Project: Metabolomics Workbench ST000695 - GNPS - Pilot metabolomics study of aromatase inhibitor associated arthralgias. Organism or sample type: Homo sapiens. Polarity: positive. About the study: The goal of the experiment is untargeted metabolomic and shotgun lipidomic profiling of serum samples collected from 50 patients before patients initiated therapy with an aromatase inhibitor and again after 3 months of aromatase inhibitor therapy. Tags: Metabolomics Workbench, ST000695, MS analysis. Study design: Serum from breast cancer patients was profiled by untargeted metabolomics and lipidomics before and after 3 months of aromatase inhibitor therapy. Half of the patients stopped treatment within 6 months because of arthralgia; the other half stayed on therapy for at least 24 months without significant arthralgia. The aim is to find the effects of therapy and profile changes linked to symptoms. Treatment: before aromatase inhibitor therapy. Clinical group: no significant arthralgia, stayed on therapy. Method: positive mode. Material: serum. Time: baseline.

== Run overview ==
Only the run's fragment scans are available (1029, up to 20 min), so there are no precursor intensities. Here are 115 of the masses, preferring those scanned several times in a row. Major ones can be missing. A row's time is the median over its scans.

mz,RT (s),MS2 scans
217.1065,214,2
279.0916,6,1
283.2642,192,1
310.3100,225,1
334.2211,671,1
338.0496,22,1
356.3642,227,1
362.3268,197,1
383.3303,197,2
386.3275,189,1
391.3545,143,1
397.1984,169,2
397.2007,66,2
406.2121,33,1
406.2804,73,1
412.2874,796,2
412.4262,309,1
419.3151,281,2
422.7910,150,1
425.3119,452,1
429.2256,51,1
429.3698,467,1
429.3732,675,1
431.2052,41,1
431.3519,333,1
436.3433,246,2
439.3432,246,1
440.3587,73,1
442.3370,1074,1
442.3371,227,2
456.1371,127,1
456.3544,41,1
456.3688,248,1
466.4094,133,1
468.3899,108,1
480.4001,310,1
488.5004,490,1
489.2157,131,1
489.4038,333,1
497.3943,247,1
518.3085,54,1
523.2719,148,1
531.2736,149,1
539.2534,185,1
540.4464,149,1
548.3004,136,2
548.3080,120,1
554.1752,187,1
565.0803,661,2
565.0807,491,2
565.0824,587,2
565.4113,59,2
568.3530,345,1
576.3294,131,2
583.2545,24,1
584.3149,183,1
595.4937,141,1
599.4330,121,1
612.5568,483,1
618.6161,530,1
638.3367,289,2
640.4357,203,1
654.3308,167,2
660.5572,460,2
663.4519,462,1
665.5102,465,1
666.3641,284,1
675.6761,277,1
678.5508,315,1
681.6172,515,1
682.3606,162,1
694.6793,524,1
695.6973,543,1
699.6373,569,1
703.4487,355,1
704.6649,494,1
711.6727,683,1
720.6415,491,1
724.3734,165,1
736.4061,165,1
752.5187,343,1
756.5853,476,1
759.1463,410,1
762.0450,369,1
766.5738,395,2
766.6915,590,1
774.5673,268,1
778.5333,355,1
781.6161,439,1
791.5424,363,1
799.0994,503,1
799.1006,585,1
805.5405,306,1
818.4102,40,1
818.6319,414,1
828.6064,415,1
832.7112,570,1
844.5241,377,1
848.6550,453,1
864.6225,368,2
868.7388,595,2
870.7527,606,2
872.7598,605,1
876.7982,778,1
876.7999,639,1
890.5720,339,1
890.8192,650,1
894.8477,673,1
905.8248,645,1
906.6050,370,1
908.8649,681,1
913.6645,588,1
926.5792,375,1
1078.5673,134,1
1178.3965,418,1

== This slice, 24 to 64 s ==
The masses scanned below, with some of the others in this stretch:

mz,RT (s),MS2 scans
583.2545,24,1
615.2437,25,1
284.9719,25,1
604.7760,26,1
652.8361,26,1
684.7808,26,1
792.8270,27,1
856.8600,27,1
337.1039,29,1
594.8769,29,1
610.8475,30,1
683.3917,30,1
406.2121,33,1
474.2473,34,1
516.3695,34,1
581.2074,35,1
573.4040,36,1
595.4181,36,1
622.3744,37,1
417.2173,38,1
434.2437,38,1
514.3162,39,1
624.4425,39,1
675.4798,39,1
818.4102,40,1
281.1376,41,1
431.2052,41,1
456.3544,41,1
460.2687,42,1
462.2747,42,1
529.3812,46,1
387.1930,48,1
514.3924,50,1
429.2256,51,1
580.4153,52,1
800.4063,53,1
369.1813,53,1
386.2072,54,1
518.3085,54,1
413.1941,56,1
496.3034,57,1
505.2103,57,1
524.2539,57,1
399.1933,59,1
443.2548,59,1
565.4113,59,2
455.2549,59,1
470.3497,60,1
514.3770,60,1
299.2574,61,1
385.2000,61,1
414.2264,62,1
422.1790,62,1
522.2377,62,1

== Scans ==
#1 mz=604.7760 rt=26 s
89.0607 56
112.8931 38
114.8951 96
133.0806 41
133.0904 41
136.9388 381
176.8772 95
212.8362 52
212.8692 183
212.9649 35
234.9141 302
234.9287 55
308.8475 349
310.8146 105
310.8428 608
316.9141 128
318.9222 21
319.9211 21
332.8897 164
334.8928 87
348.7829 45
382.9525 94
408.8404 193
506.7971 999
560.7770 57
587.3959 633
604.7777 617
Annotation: Reads as inorganic or metal-containing ion.

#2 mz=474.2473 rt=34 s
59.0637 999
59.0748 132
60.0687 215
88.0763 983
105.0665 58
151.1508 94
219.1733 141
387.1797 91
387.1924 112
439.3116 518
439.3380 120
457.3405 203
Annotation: Tentative composition C27H32N5O3+.

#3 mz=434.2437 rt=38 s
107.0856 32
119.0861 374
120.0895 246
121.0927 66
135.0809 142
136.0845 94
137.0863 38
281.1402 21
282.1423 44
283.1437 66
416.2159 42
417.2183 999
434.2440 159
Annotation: Neutral losses: NH3 to 417.2183. Formula candidates: C26H32N3O3+, score 0.89. Top candidate: [M+H]+ of C26H31N3O3. Assuming C26H32N3O3+: assigned ions: 417.2183 C26H29N2O3+, 283.1437 C17H19N2O2+, 135.0809 C9H11O+, 119.0861 C9H11+.

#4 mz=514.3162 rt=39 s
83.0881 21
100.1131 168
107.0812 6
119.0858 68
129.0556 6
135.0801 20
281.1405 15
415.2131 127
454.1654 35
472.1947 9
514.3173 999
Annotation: By mass alone: 119.0858 C9H11+, 100.1131 C6H14N+. Formula candidates: C30H44NO6+, score 0.43.

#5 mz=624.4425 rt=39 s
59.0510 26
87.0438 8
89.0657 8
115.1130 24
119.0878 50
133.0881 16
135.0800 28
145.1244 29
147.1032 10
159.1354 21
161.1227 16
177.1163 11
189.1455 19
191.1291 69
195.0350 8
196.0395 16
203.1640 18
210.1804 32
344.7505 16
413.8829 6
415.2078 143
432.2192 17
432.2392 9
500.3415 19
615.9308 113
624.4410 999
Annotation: By mass alone: 115.1130 C7H15O+, 87.0438 C4H7O2+.

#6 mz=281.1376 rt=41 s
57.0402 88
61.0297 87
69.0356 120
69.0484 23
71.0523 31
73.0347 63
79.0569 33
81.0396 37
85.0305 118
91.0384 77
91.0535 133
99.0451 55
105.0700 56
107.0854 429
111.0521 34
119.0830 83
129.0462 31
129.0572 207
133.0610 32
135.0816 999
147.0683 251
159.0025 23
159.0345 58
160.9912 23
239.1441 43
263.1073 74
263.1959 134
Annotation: The ion is C15H21O5+. A better scan would help confirm this.
Fragment ions: 61.0297: C2H5O2+ | 91.0384: C3H7O3+ | 91.0535: C7H7+ | 99.0451: C5H7O2+ | 105.0700: C8H9+ | 107.0854: C8H11+ | 135.0816: C9H11O+
Structure candidates for C15H22O6 [M+H-H2O]+, most likely first: Cc1ccc(C2OC(CO)C(O)C(C(O)CO)O2)cc1C: 0.17 | Cc1ccc(C2OCC(O)C(C(O)C(O)CO)O2)cc1C: 0.07 | none of these: 0.76

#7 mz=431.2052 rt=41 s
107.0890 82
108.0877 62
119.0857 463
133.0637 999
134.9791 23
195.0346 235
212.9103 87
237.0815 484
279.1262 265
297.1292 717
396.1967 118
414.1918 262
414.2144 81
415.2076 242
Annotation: Tentative composition C24H31O7+. A better scan would help confirm this.

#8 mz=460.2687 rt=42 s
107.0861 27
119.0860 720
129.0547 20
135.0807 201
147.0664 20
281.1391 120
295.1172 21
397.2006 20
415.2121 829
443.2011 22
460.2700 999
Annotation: Tentative composition C26H38NO6+.
Fragment ions: 119.0860: C9H11+ | 135.0807: C9H11O+ | 281.1391: C15H21O5+ | 415.2121: C24H31O6+ (C2H7N lost) | 460.2700: precursor

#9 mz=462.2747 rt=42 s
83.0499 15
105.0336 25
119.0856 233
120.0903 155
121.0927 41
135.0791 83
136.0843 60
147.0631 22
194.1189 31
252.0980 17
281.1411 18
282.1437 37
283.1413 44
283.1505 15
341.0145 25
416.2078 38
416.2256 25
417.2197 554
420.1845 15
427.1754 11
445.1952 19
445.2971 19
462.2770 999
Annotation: Neutral losses: C2H7N to 417.2197. By mass alone: 119.0856 C9H11+. Formula candidates: C28H36N3O3+, score 0.27.

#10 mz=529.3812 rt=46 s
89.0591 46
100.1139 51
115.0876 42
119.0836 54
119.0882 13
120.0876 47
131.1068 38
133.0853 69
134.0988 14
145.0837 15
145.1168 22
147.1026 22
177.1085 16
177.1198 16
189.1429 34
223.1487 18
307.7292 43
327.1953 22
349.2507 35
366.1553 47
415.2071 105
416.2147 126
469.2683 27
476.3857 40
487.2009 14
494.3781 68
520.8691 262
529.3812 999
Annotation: By mass alone: 147.1026 C7H15O3+, 115.0876 C5H11N2O+, 89.0591 C4H9O2+. Often a marker: 89.0591 (polyethylene glycol unit); isomers are possible.

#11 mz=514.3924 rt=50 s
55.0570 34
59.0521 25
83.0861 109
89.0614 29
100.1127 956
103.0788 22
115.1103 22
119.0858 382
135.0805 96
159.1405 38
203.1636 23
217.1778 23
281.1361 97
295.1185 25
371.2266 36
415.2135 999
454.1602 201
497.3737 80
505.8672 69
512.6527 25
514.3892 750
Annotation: By mass alone: 119.0858 C9H11+, 100.1127 C6H14N+, 83.0861 C6H11+.

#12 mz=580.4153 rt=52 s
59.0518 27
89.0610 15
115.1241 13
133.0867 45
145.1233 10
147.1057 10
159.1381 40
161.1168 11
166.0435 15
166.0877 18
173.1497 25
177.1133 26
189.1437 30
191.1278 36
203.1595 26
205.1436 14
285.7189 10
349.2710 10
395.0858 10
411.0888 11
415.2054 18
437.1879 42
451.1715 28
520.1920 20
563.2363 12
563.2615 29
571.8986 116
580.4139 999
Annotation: By mass alone: 166.0877 C9H12NO2+, 145.1233 C8H17O2+, 133.0867 C6H13O3+, 115.1241 C6H15N2+, 89.0610 C4H9O2+. Often a marker: 133.0867 (polyethylene glycol unit); isomers are possible.

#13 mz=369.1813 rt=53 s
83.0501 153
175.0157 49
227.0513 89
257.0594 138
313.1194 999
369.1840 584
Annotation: Tentative composition C21H25N2O4+.
Fragment ions: 83.0501: C5H7O+ | 313.1194: C17H17N2O4+ (C4H8 lost) | 369.1840: precursor

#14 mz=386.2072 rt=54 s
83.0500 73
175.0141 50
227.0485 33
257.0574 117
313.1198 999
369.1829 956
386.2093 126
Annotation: Tentative composition C19H33NO5P+.
Fragment ions: 83.0500: C5H7O+ | 257.0574: C11H14O5P+ | 313.1198: C15H22O5P+ (C4H11N lost) | 369.1829: C19H30O5P+ (NH3 lost) | 386.2093: precursor

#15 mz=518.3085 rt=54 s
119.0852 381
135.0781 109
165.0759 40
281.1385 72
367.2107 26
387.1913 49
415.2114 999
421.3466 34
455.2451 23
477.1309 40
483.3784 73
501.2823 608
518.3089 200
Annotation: Neutral losses: NH3 to 501.2823.

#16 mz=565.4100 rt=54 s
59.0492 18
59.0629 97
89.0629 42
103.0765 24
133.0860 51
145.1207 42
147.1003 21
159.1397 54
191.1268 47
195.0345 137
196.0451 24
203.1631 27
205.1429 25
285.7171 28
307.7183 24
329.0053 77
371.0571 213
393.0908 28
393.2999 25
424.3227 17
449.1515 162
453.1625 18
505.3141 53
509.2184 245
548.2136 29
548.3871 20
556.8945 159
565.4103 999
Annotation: By mass alone: 103.0765 C5H11O2+, 59.0492 C3H7O+.

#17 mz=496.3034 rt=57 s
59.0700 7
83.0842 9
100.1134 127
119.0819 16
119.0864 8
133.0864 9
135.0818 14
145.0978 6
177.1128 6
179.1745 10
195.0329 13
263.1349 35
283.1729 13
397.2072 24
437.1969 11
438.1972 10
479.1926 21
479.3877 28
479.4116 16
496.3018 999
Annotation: By mass alone: 135.0818 C9H11O+, 119.0864 C9H11+, 100.1134 C6H14N+.

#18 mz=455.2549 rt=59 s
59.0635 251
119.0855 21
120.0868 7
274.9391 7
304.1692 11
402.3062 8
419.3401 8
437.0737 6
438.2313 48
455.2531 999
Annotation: The ion is C26H35N2O5+. This ion alone may not settle the call.

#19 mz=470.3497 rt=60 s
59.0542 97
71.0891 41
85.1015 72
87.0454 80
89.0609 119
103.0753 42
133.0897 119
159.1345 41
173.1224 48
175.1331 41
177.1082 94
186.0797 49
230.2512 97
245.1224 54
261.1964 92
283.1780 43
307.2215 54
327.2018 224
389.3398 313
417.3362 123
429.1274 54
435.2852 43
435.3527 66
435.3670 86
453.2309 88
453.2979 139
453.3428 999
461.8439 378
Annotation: By mass alone: 89.0609 C4H9O2+, 87.0454 C4H7O2+, 85.1015 C6H13+.

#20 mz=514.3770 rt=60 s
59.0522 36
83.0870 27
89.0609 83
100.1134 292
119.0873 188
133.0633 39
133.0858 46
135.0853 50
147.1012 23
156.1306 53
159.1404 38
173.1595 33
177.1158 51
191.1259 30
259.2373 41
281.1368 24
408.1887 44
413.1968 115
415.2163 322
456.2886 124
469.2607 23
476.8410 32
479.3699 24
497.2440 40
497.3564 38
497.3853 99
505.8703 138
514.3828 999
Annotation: By mass alone: 100.1134 C6H14N+, 89.0609 C4H9O2+. Often a marker: 89.0609 (polyethylene glycol unit); isomers are possible.

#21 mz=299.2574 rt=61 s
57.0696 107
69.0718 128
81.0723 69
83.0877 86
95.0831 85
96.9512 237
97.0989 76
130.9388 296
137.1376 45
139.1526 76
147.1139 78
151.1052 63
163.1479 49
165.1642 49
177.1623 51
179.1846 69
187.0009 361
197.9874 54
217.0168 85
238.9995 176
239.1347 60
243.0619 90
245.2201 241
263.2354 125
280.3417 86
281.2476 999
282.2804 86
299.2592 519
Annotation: Tentative composition C18H35O3+. A better scan would help confirm this.

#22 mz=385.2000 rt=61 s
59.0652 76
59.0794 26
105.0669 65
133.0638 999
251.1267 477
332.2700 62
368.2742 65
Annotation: C23H29O5+; most likely C23H28O5 as [M+H]+. No structure assigned.
Fragment ions: 133.0638: C9H9O+ | 251.1267: C14H19O4+

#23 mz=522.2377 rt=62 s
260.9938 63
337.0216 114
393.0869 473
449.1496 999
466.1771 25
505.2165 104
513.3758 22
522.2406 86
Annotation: Formula candidates: C23H40NO10S+, score 0.16.

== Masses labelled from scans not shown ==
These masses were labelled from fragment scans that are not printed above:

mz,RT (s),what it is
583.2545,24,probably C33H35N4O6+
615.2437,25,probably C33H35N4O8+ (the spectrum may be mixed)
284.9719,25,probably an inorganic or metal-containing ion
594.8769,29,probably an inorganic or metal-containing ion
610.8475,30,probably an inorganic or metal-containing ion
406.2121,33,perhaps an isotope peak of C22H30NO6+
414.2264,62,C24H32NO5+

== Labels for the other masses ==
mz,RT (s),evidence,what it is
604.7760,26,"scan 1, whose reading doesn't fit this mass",no label
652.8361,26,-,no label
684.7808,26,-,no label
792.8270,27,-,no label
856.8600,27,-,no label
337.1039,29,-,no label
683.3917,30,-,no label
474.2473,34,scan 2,tentatively C27H32N5O3+
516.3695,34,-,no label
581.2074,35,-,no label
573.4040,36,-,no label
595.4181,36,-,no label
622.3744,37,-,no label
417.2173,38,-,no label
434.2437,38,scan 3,no label
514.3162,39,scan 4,no label
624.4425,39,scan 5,no label
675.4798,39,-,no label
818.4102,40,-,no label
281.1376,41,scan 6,probably C15H21O5+
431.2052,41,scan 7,tentatively C24H31O7+
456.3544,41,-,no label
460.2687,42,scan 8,tentatively C26H38NO6+
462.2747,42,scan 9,no label
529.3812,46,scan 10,no label
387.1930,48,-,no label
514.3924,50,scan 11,no label
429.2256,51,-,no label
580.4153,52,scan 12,no label
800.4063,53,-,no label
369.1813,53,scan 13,tentatively C21H25N2O4+
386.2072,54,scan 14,tentatively C19H33NO5P+
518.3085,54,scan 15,no label
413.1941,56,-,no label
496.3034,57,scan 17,no label
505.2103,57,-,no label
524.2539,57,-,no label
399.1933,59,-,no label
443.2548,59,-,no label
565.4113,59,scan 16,no label
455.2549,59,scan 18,probably C26H35N2O5+
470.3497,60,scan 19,no label
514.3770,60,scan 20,no label
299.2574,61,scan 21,tentatively C18H35O3+
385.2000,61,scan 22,probably C23H28O5 [M+H]+
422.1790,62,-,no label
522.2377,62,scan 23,no label